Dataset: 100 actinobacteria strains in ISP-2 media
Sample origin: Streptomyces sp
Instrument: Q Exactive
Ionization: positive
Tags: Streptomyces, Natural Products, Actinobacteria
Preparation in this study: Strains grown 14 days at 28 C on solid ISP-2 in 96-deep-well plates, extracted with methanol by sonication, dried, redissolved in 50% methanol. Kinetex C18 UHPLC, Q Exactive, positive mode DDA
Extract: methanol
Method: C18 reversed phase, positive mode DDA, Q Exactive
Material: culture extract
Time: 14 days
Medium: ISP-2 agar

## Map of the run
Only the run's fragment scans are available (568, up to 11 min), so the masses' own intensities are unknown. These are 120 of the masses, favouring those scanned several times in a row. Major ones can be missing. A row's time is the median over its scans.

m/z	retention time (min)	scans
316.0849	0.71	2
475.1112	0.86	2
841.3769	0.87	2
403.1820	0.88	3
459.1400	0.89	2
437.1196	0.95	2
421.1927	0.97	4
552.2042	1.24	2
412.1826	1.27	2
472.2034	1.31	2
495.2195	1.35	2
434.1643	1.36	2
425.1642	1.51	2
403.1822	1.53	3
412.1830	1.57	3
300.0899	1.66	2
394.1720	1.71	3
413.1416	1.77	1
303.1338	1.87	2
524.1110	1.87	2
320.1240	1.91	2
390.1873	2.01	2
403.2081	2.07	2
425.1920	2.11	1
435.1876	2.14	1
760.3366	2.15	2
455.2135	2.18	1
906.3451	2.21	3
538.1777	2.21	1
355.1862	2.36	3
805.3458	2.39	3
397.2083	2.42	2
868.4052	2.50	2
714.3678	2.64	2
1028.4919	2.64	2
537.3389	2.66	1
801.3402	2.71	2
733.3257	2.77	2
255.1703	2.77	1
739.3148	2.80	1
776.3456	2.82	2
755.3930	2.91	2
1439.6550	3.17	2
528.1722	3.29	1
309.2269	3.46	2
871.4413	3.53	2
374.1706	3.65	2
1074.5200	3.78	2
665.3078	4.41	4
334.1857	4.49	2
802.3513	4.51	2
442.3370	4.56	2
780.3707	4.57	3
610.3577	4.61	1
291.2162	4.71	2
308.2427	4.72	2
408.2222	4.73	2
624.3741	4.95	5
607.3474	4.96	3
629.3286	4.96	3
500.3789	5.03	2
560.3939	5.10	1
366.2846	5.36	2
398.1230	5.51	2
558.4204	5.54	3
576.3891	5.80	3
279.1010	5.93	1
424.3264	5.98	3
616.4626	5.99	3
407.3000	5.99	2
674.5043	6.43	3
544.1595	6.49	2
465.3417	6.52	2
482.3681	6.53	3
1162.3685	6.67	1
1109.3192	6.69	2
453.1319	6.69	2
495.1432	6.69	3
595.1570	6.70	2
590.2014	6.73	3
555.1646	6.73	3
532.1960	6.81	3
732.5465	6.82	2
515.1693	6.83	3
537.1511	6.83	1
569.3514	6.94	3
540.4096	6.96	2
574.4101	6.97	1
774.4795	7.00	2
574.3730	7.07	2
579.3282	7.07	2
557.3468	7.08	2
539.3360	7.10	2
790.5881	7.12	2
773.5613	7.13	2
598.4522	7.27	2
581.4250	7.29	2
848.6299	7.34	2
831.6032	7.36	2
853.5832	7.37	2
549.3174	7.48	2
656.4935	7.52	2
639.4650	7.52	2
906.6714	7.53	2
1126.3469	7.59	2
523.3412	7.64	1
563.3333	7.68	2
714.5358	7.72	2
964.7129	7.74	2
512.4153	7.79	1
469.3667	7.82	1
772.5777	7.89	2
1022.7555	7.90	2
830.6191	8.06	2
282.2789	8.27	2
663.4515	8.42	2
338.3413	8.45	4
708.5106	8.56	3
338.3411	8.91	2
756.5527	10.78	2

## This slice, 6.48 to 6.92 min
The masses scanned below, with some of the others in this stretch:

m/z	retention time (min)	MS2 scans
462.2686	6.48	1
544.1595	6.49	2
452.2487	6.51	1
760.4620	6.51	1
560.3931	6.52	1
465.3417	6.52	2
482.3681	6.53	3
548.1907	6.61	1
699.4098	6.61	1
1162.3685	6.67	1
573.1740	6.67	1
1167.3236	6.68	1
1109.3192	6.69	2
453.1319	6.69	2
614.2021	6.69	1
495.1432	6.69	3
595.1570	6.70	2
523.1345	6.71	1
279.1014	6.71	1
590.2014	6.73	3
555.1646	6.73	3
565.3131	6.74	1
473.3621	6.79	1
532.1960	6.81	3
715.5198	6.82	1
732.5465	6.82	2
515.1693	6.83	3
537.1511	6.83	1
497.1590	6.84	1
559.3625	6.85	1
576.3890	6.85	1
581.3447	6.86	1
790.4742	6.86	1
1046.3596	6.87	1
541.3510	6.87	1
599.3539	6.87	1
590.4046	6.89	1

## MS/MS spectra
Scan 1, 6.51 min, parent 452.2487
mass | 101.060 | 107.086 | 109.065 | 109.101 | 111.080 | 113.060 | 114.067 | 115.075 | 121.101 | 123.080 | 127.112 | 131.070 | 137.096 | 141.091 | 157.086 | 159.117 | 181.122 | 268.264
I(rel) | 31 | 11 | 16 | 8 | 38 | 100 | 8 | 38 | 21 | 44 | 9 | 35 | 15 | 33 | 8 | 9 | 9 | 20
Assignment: Ion C20H38NO10+, likely [M+NH4]+ of C20H34O10; structure open. This ion alone may not settle the call.
Annotated peaks:
- 101.060: C5H9O2+
- 107.086: C8H11+
- 109.065: C7H9O+
- 109.101: C8H13+
- 111.080: C7H11O+
- 113.060: C6H9O2+
- 115.075: C6H11O2+
- 121.101: C9H13+
- 127.112: C8H15O+
- 131.070: C6H11O3+
- 137.096: C9H13O+
- 141.091: C8H13O2+
- 157.086: C8H13O3+
- 159.117: C12H15+
- 181.122: C11H17O2+
- 268.264: C17H34NO+

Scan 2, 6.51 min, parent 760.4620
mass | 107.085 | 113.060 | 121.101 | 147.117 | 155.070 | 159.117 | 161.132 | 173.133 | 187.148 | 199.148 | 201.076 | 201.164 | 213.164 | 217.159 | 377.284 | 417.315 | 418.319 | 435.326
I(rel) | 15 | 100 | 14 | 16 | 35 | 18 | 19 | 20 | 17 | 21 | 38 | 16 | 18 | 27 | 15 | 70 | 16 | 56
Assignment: Fragments with one fitting formula: 173.133 C13H17+, 161.132 C12H17+, 159.117 C12H15+, 147.117 C11H15+, 121.101 C9H13+, 107.085 C8H11+. No formula scored well. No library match.

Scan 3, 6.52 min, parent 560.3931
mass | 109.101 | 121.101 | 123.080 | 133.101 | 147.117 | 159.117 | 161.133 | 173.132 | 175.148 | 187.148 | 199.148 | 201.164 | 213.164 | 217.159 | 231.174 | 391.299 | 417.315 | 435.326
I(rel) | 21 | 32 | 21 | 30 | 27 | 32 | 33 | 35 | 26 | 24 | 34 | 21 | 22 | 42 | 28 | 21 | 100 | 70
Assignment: Ion C33H54NO6+, likely [M+NH4]+ of C33H50O6; structure open.
Annotated peaks:
- 109.101: C8H13+
- 121.101: C9H13+
- 133.101: C10H13+
- 147.117: C11H15+
- 159.117: C12H15+
- 161.133: C12H17+
- 173.132: C13H17+
- 175.148: C13H19+
- 187.148: C14H19+
- 199.148: C15H19+
- 201.164: C15H21+
- 213.164: C16H21+
- 217.159: C15H21O+
- 231.174: C16H23O+
- 417.315: C30H41O+
- 435.326: C30H43O2+

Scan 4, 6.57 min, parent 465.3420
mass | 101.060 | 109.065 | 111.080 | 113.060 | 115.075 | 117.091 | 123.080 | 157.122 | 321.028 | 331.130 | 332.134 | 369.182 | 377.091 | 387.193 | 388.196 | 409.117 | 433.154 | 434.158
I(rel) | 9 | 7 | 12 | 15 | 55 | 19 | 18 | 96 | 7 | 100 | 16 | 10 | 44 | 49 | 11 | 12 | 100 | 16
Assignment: Tentative composition C24H49O8+. Some main peaks are unassigned, so the spectrum may be mixed.

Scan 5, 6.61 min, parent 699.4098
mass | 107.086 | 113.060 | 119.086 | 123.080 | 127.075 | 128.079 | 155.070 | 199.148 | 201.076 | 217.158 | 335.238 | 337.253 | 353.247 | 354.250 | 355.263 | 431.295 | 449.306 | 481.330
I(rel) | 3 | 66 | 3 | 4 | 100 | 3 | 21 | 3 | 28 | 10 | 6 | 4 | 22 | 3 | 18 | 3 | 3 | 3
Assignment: Tentative composition C40H59O10+.
Annotated peaks:
- 113.060: C6H9O2+
- 127.075: C7H11O2+
- 155.070: C8H11O3+
- 201.076: C9H13O5+
- 217.158: C15H21O+
- 335.238: C24H31O+
- 337.253: C24H33O+
- 353.247: C24H33O2+
- 355.263: C24H35O2+

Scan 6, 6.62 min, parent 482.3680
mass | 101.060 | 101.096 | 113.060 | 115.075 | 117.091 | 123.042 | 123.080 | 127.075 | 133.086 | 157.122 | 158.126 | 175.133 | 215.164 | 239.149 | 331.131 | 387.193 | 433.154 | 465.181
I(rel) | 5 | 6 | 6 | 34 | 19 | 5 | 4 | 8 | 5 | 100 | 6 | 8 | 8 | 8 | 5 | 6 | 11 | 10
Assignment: Ion C24H52NO8+, likely [M+NH4]+ of C24H48O8; structure open.
Annotated peaks:
- 101.060: C5H9O2+
- 101.096: C6H13O+
- 113.060: C6H9O2+
- 115.075: C6H11O2+
- 117.091: C6H13O2+
- 127.075: C7H11O2+
- 133.086: C6H13O3+
- 157.122: C9H17O2+
- 175.133: C9H19O3+
- 215.164: C12H23O3+
- 239.149: C10H23O6+
Chance of each structure for C24H48O8 [M+NH4]+:
- C=CCOCC(C)OCC(C)OCC(C)OCC(C)OCC(C)OCC(C)OCC(C)O (in silico) 0.17
- something else 0.83

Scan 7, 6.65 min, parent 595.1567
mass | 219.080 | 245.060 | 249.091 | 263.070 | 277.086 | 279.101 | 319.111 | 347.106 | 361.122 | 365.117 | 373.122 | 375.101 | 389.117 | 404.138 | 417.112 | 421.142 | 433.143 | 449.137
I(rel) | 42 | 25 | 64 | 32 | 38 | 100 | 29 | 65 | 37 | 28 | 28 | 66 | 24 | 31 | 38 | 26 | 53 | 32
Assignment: Ranked ion formulas (unconfirmed): C27H32O13P+ 0.24. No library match.

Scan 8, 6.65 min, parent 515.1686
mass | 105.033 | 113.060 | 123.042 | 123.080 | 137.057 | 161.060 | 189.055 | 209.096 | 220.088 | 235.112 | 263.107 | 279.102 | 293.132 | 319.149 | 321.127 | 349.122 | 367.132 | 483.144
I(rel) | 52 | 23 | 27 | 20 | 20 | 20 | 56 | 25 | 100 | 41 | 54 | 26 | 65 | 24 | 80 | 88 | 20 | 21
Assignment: Tentative composition C30H27O8+. A better scan would help confirm this.
Annotated peaks:
- 105.033: C7H5O+
- 113.060: C6H9O2+
- 161.060: C10H9O2+
- 189.055: C11H9O3+
- 209.096: C15H13O+
- 220.088: C16H12O+•
- 235.112: C17H15O+
- 263.107: C18H15O2+
- 279.102: C18H15O3+
- 293.132: C23H17+
- 319.149: C25H19+
- 321.127: C24H17O+
- 349.122: C25H17O2+
- 367.132: C25H19O3+
- 483.144: C29H23O7+ (loss of CH4O)

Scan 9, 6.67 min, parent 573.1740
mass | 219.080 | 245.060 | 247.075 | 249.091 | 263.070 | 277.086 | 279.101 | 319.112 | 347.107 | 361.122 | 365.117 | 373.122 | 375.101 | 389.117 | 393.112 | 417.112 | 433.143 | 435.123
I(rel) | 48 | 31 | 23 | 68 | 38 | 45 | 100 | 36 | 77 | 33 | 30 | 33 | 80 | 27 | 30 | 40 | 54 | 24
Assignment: Tentative composition C32H29O10+. This ion alone may not settle the call.
Annotated peaks:
- 219.080: C16H11O+
- 245.060: C17H9O2+
- 247.075: C17H11O2+
- 249.091: C17H13O2+
- 263.070: C17H11O3+
- 277.086: C18H13O3+
- 279.101: C18H15O3+
- 319.112: C24H15O+
- 347.107: C25H15O2+
- 361.122: C26H17O2+
- 365.117: C25H17O3+
- 373.122: C27H17O2+
- 375.101: C26H15O3+
- 389.117: C27H17O3+
- 393.112: C26H17O4+
- 433.143: C29H21O4+
- 435.123: C28H19O5+

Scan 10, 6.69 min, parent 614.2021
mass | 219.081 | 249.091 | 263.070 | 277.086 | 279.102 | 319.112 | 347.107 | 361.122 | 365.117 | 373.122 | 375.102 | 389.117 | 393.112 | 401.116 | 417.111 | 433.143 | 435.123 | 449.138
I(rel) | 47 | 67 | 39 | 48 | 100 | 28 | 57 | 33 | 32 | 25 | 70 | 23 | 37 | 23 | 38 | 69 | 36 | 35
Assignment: Ranked ion formulas (unconfirmed): C34H32NO10+ 0.47. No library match.

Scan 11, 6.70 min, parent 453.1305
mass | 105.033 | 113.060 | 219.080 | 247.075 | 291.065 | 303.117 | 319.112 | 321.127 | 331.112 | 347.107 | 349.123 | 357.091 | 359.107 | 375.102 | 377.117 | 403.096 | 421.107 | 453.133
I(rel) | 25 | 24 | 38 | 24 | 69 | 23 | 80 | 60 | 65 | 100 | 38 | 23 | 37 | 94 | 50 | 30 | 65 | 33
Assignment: Ion C28H21O6+, likely [M+H]+ of C28H20O6; structure open.
Annotated peaks:
- 105.033: C7H5O+
- 113.060: C6H9O2+
- 219.080: C16H11O+
- 247.075: C17H11O2+
- 291.065: C18H11O4+
- 303.117: C24H15+
- 319.112: C24H15O+
- 321.127: C24H17O+
- 331.112: C25H15O+
- 347.107: C25H15O2+
- 349.123: C25H17O2+
- 359.107: C26H15O2+ (loss of C2H6O4)
- 375.102: C26H15O3+ (loss of C2H6O3)
- 377.117: C26H17O3+ (loss of C2H4O3)
- 403.096: C27H15O4+
- 421.107: C27H17O5+ (loss of CH4O)
- 453.133: C28H21O6+ precursor

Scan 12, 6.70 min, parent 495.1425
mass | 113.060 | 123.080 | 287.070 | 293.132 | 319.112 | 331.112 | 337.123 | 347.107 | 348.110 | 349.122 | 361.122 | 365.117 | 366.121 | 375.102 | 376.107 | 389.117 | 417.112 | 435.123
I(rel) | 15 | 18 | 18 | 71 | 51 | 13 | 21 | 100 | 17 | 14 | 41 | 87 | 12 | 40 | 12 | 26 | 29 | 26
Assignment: Precursor loses C2H4O2 to 435.123, C6H8O6 to 319.112. Ranked ion formulas (unconfirmed): C22H27N2O9S+ 0.12. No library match.

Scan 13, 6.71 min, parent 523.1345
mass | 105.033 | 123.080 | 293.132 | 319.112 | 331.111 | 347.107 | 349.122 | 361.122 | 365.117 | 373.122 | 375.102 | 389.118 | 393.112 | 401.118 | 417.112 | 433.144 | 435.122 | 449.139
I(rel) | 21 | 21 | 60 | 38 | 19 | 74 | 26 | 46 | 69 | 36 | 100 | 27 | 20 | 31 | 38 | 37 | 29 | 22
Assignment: Ranked ion formulas (unconfirmed): C29H24NaO8+ 0.13. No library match.

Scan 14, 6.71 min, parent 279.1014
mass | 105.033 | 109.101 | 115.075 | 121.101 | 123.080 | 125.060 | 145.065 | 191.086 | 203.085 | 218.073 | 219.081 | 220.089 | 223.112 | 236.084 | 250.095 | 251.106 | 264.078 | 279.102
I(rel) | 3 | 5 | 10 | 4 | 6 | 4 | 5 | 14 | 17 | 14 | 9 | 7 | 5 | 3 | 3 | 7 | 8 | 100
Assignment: Ion formula C18H15O3+; adduct and structure open.
Annotated peaks:
- 105.033: C7H5O+
- 125.060: C7H9O2+
- 145.065: C10H9O+
- 191.086: C15H11+ (loss of C3H4O3)
- 203.085: C16H11+ (loss of C2H4O3)
- 218.073: C16H10O+•
- 219.081: C16H11O+ (loss of C2H4O2)
- 220.089: C16H12O+•
- 223.112: C16H15O+ (loss of C2O2)
- 236.084: C16H12O2+•
- 251.106: C17H15O2+ (loss of CO)
- 264.078: C17H12O3+•
- 279.102: C18H15O3+ precursor

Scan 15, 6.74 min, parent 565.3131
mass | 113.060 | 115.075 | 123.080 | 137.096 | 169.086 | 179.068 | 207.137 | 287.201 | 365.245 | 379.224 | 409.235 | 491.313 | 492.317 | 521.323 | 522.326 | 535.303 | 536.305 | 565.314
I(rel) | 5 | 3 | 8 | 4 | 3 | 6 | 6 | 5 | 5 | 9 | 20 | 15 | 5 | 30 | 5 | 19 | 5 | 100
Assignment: Tentative composition C32H46NaO7+.
Annotated peaks:
- 113.060: C6H9O2+
- 115.075: C6H11O2+
- 137.096: C9H13O+
- 169.086: C9H13O3+
- 179.068: C8H12NaO3+
- 207.137: C13H19O2+
- 287.201: C19H27O2+
- 365.245: C23H34NaO2+
- 379.224: C23H32NaO3+
- 409.235: C24H34NaO4+
- 491.313: C30H44NaO4+ (loss of C2H2O3)
- 521.323: C31H46NaO5+ (loss of CO2)
- 535.303: C31H44NaO6+ (loss of CH2O)
- 565.314: C32H46NaO7+ precursor

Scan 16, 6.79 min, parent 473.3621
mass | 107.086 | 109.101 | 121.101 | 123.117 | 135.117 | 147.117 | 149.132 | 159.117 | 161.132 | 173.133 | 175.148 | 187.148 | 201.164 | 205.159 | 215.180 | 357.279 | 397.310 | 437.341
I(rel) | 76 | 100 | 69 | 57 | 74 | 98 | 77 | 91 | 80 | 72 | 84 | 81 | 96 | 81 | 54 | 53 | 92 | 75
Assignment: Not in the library, but it fragments like 22-Hydoxy-2-hopen-1-one (CC(C)(O)C1CCC2(C)C1CCC1(C)C2CCC2C3(C)C(=O)C=CC(C)(C)C3CCC21C) offset by +31.9898 = +O2. That gives C30H48O4 ([M+H]+). The formula is firmer than the structure.
Annotated peaks:
- 107.086: C8H11+
- 109.101: C8H13+
- 121.101: C9H13+
- 123.117: C9H15+
- 135.117: C10H15+
- 147.117: C11H15+
- 149.132: C11H17+
- 159.117: C12H15+
- 161.132: C12H17+
- 173.133: C13H17+
- 175.148: C13H19+
- 187.148: C14H19+
- 201.164: C15H21+
- 215.180: C16H23+
- 397.310: C27H41O2+ (loss of C3H8O2)
- 437.341: C30H45O2+ (loss of 2 H2O)

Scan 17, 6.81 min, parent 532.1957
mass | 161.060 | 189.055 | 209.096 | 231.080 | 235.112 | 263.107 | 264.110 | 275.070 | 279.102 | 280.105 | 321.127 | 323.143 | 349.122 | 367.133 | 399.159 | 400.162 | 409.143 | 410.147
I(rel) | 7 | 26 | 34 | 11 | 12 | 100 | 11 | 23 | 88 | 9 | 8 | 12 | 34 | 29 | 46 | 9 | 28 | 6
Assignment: Tentative composition C30H30NO8+. This ion alone may not settle the call.
Annotated peaks:
- 161.060: C10H9O2+
- 189.055: C11H9O3+
- 209.096: C15H13O+
- 231.080: C17H11O+
- 235.112: C17H15O+
- 263.107: C18H15O2+
- 275.070: C18H11O3+
- 279.102: C18H15O3+
- 321.127: C24H17O+
- 323.143: C24H19O+
- 349.122: C25H17O2+
- 367.133: C25H19O3+
- 399.159: C26H23O4+
- 409.143: C27H21O4+

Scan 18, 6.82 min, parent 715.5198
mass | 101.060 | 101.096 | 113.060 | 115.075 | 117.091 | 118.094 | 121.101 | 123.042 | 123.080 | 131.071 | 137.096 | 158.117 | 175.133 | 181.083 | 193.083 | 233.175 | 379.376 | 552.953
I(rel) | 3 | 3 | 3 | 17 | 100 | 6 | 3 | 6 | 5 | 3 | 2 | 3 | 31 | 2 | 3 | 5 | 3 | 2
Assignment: Tentatively PPG (12), CC(O)COC(C)COC(C)COC(C)COC(C)COC(C)COC(C)COC(C)COC(C)COC(C)COC(C)COC(C)CO (C36H74O13, [M+H]+). Class: Organooxygen compounds.
Annotated peaks:
- 115.075: C6H11O2+
- 117.091: C6H13O2+
- 175.133: C9H19O3+
- 233.175: C12H25O4+
Chance of each structure for C36H74O13 [M+H]+:
- PPG (12), CC(O)COC(C)COC(C)COC(C)COC(C)COC(C)COC(C)COC(C)COC(C)COC(C)COC(C)COC(C)CO 0.66
- something else 0.34

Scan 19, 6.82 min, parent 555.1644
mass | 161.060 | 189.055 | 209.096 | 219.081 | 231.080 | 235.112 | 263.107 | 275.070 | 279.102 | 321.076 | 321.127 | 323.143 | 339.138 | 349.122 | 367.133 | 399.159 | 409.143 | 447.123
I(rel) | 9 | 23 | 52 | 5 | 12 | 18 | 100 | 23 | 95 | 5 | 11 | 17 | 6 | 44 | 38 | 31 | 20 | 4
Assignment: Ion C32H27O9+, likely [M+H]+ of C32H26O9; structure open. A better scan would help confirm this.
Annotated peaks:
- 161.060: C10H9O2+
- 189.055: C11H9O3+
- 209.096: C15H13O+
- 219.081: C16H11O+
- 231.080: C17H11O+
- 235.112: C17H15O+
- 263.107: C18H15O2+
- 275.070: C18H11O3+
- 279.102: C18H15O3+
- 321.076: C19H13O5+
- 321.127: C24H17O+
- 323.143: C24H19O+
- 339.138: C24H19O2+
- 349.122: C25H17O2+
- 367.133: C25H19O3+
- 399.159: C26H23O4+
- 409.143: C27H21O4+
- 447.123: C29H19O5+

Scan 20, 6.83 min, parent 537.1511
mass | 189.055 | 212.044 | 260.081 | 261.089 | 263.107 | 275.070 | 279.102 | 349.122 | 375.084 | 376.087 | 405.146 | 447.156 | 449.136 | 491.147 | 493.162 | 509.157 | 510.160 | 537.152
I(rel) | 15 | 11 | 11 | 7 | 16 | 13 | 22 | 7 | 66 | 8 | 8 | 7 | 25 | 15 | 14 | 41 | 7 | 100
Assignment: Ion C30H26NaO8+, likely [M+Na]+ of C30H26O8; structure open. This ion alone may not settle the call.
Annotated peaks:
- 189.055: C11H9O3+
- 212.044: C11H9NaO3+•
- 260.081: C16H13NaO2+•
- 261.089: C16H14NaO2+
- 263.107: C18H15O2+
- 275.070: C18H11O3+
- 279.102: C18H15O3+
- 349.122: C25H17O2+
- 375.084: C20H16NaO6+
- 447.156: C28H24NaO4+ (loss of C2H2O4)
- 491.147: C29H24NaO6+ (loss of CH2O2)
- 493.162: C29H26NaO6+ (loss of CO2)
- 509.157: C29H26NaO7+ (loss of CO)
- 537.152: C30H26NaO8+ precursor

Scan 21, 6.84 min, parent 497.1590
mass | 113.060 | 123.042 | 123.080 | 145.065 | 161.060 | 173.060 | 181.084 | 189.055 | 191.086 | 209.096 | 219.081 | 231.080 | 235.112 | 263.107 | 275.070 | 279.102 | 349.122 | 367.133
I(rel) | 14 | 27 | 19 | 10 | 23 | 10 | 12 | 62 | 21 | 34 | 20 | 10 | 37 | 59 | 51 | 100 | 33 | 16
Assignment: Elutes with scan 20, and together they fit one molecule, C30H26O8, as [M+Na]+ there and [M+H-H2O]+ here. So this ion is probably C30H25O7+.
Annotated peaks:
- 113.060: C6H9O2+
- 145.065: C10H9O+
- 161.060: C10H9O2+
- 173.060: C11H9O2+
- 189.055: C11H9O3+
- 191.086: C15H11+
- 209.096: C15H13O+
- 219.081: C16H11O+
- 231.080: C17H11O+
- 235.112: C17H15O+
- 263.107: C18H15O2+
- 275.070: C18H11O3+
- 279.102: C18H15O3+
- 349.122: C25H17O2+
- 367.133: C25H19O3+

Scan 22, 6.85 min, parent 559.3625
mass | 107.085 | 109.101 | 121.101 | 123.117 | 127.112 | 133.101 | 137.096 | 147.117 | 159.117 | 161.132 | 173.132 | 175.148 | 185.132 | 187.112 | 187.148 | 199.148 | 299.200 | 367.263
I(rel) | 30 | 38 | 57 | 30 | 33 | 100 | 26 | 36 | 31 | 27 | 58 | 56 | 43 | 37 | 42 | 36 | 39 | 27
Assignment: Ion formula C33H51O7+; adduct and structure open.
Annotated peaks:
- 107.085: C8H11+
- 109.101: C8H13+
- 121.101: C9H13+
- 123.117: C9H15+
- 127.112: C8H15O+
- 133.101: C10H13+
- 137.096: C9H13O+
- 147.117: C11H15+
- 159.117: C12H15+
- 161.132: C12H17+
- 173.132: C13H17+
- 175.148: C13H19+
- 185.132: C14H17+
- 187.112: C13H15O+
- 187.148: C14H19+
- 199.148: C15H19+
- 299.200: C20H27O2+
- 367.263: C25H35O2+

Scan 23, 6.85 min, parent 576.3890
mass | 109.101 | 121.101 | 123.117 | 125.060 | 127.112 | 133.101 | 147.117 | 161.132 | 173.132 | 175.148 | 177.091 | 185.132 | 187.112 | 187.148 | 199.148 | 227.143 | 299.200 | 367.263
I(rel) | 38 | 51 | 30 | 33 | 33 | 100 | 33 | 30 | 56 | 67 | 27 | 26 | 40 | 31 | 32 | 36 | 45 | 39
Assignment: Ion C33H54NO7+, likely [M+NH4]+ of C33H50O7; structure open.
Annotated peaks:
- 109.101: C8H13+
- 121.101: C9H13+
- 123.117: C9H15+
- 125.060: C7H9O2+
- 127.112: C8H15O+
- 133.101: C10H13+
- 147.117: C11H15+
- 161.132: C12H17+
- 173.132: C13H17+
- 175.148: C13H19+
- 177.091: C11H13O2+
- 185.132: C14H17+
- 187.112: C13H15O+
- 187.148: C14H19+
- 199.148: C15H19+
- 227.143: C16H19O+
- 299.200: C20H27O2+
- 367.263: C25H35O2+

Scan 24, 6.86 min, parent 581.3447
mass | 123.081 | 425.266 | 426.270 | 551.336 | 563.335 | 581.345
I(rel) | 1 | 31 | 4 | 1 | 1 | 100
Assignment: Appears at about the same time as scan 23, and together they fit one molecule, C33H50O7, as [M+NH4]+ there and [M+Na]+ here. So this ion is probably C33H50NaO7+.
Annotated peaks:
- 425.266: C25H38NaO4+
- 581.345: C33H50NaO7+ precursor

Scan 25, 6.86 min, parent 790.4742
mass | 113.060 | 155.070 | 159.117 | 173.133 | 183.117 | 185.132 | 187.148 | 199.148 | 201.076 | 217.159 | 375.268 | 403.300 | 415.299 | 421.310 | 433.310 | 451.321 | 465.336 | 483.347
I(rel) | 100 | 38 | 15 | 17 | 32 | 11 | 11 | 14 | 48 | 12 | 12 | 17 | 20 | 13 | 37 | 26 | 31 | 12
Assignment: Fragments with one fitting formula: 173.133 C13H17+, 159.117 C12H15+, 155.070 C8H11O3+. No formula scored well. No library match.

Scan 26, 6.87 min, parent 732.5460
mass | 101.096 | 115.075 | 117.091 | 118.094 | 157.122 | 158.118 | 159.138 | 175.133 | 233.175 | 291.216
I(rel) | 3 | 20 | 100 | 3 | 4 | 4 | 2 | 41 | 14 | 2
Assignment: Elutes with scan 18, and together they fit one molecule, C36H74O13, as [M+H]+ there and [M+NH4]+ here. [M+NH4]+ of C36H74O13, probably PPG (12), CC(O)COC(C)COC(C)COC(C)COC(C)COC(C)COC(C)COC(C)COC(C)COC(C)COC(C)COC(C)CO.
Annotated peaks:
- 115.075: C6H11O2+
- 117.091: C6H13O2+
- 157.122: C9H17O2+
- 175.133: C9H19O3+
- 233.175: C12H25O4+
Chance of each structure for C36H74O13 [M+NH4]+:
- PPG (12), CC(O)COC(C)COC(C)COC(C)COC(C)COC(C)COC(C)COC(C)COC(C)COC(C)COC(C)COC(C)CO 0.89
- something else 0.11

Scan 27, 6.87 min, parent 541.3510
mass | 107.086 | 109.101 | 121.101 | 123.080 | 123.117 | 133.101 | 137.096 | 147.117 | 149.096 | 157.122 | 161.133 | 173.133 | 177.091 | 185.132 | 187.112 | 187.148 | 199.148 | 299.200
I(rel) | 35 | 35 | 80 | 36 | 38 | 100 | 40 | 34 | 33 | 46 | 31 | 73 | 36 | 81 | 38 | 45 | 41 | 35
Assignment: Ion C33H49O6+, likely [M+H]+ of C33H48O6; structure open.
Annotated peaks:
- 107.086: C8H11+
- 109.101: C8H13+
- 121.101: C9H13+
- 123.117: C9H15+
- 133.101: C10H13+
- 137.096: C9H13O+
- 147.117: C11H15+
- 149.096: C10H13O+
- 157.122: C9H17O2+
- 161.133: C12H17+
- 173.133: C13H17+
- 177.091: C11H13O2+
- 185.132: C14H17+
- 187.112: C13H15O+
- 187.148: C14H19+
- 199.148: C15H19+
- 299.200: C20H27O2+
Chance of each structure for C33H48O6 [M+H]+:
- Leptomycin, CCC(C=CC1OC(=O)C=CC1C)=CC(C)CC=CC(C)=CC(C)C(=O)C(C)C(O)C(C)CC(C)=CC(=O)O 0.24
- something else 0.76

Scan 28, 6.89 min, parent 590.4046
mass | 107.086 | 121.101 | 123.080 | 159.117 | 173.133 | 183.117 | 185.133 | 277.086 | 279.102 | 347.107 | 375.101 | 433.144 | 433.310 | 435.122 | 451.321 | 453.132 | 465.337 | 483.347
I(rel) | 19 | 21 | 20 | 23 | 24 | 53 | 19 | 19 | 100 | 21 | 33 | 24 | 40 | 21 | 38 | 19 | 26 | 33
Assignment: Tentative composition C34H56NO7+.
Annotated peaks:
- 107.086: C8H11+
- 121.101: C9H13+
- 159.117: C12H15+
- 173.133: C13H17+
- 183.117: C14H15+
- 185.133: C14H17+
- 277.086: C18H13O3+
- 279.102: C18H15O3+
- 465.337: C31H45O3+
- 483.347: C31H47O4+

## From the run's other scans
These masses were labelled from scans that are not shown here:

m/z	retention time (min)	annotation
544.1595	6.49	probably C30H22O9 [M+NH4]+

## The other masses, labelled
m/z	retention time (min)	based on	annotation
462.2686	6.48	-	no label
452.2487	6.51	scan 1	probably C20H34O10 [M+NH4]+
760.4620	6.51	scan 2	no label
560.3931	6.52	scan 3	probably C33H50O6 [M+NH4]+
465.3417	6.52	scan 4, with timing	probably [M+H]+ of the molecule that gives 482.3681 (C24H48O8)
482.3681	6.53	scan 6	probably C24H48O8 [M+NH4]+
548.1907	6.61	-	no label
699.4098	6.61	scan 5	tentatively C40H59O10+
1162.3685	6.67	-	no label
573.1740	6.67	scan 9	tentatively C32H29O10+
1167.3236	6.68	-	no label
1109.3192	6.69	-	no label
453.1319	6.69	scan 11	probably C28H20O6 [M+H]+
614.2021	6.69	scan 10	no label
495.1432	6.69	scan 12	no label
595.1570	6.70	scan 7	no label
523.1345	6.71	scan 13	no label
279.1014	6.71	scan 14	C18H15O3+
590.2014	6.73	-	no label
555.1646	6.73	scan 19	probably C32H26O9 [M+H]+
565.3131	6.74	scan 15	tentatively C32H46NaO7+
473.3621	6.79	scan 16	probably C30H48O4 [M+H]+
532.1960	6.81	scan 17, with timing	probably [M+NH4]+ of the molecule that gives 537.1511 (C30H26O8)
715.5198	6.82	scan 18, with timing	probably [M+H]+ of the molecule that gives 732.5465 (likely PPG (12)), usually a lab contaminant
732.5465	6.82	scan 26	likely PPG (12), C36H74O13 [M+NH4]+, usually a lab contaminant
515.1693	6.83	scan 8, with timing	probably [M+H]+ of the molecule that gives 537.1511 (C30H26O8)
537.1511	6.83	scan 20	probably C30H26O8 [M+Na]+
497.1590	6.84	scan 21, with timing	probably [M+H-H2O]+ of the molecule that gives 537.1511 (C30H26O8)
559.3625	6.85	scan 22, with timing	probably [M+H]+ of the molecule that gives 576.3890 (C33H50O7)
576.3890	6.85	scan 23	probably C33H50O7 [M+NH4]+
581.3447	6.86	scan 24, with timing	probably [M+Na]+ of the molecule that gives 576.3890 (C33H50O7)
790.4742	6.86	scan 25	no label
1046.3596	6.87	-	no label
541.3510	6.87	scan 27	probably C33H48O6 [M+H]+
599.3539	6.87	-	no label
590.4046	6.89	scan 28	tentatively C34H56NO7+

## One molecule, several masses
- At 6.53 min, 2 masses probably come from one molecule, C24H48O8: 482.3681 [M+NH4]+ and 465.3417 [M+H]+.
- At 6.82 min, 2 masses probably come from one molecule, likely PPG (12) (C36H74O13), usually a lab contaminant: 732.5465 [M+NH4]+ and 715.5198 [M+H]+.
- At 6.83 min, 4 masses probably come from one molecule, C30H26O8: 537.1511 [M+Na]+, 515.1693 [M+H]+, 532.1960 [M+NH4]+ and 497.1590 [M+H-H2O]+.
- At 6.85 min, 3 masses probably come from one molecule, C33H50O7: 576.3890 [M+NH4]+, 559.3625 [M+H]+ and 581.3447 [M+Na]+.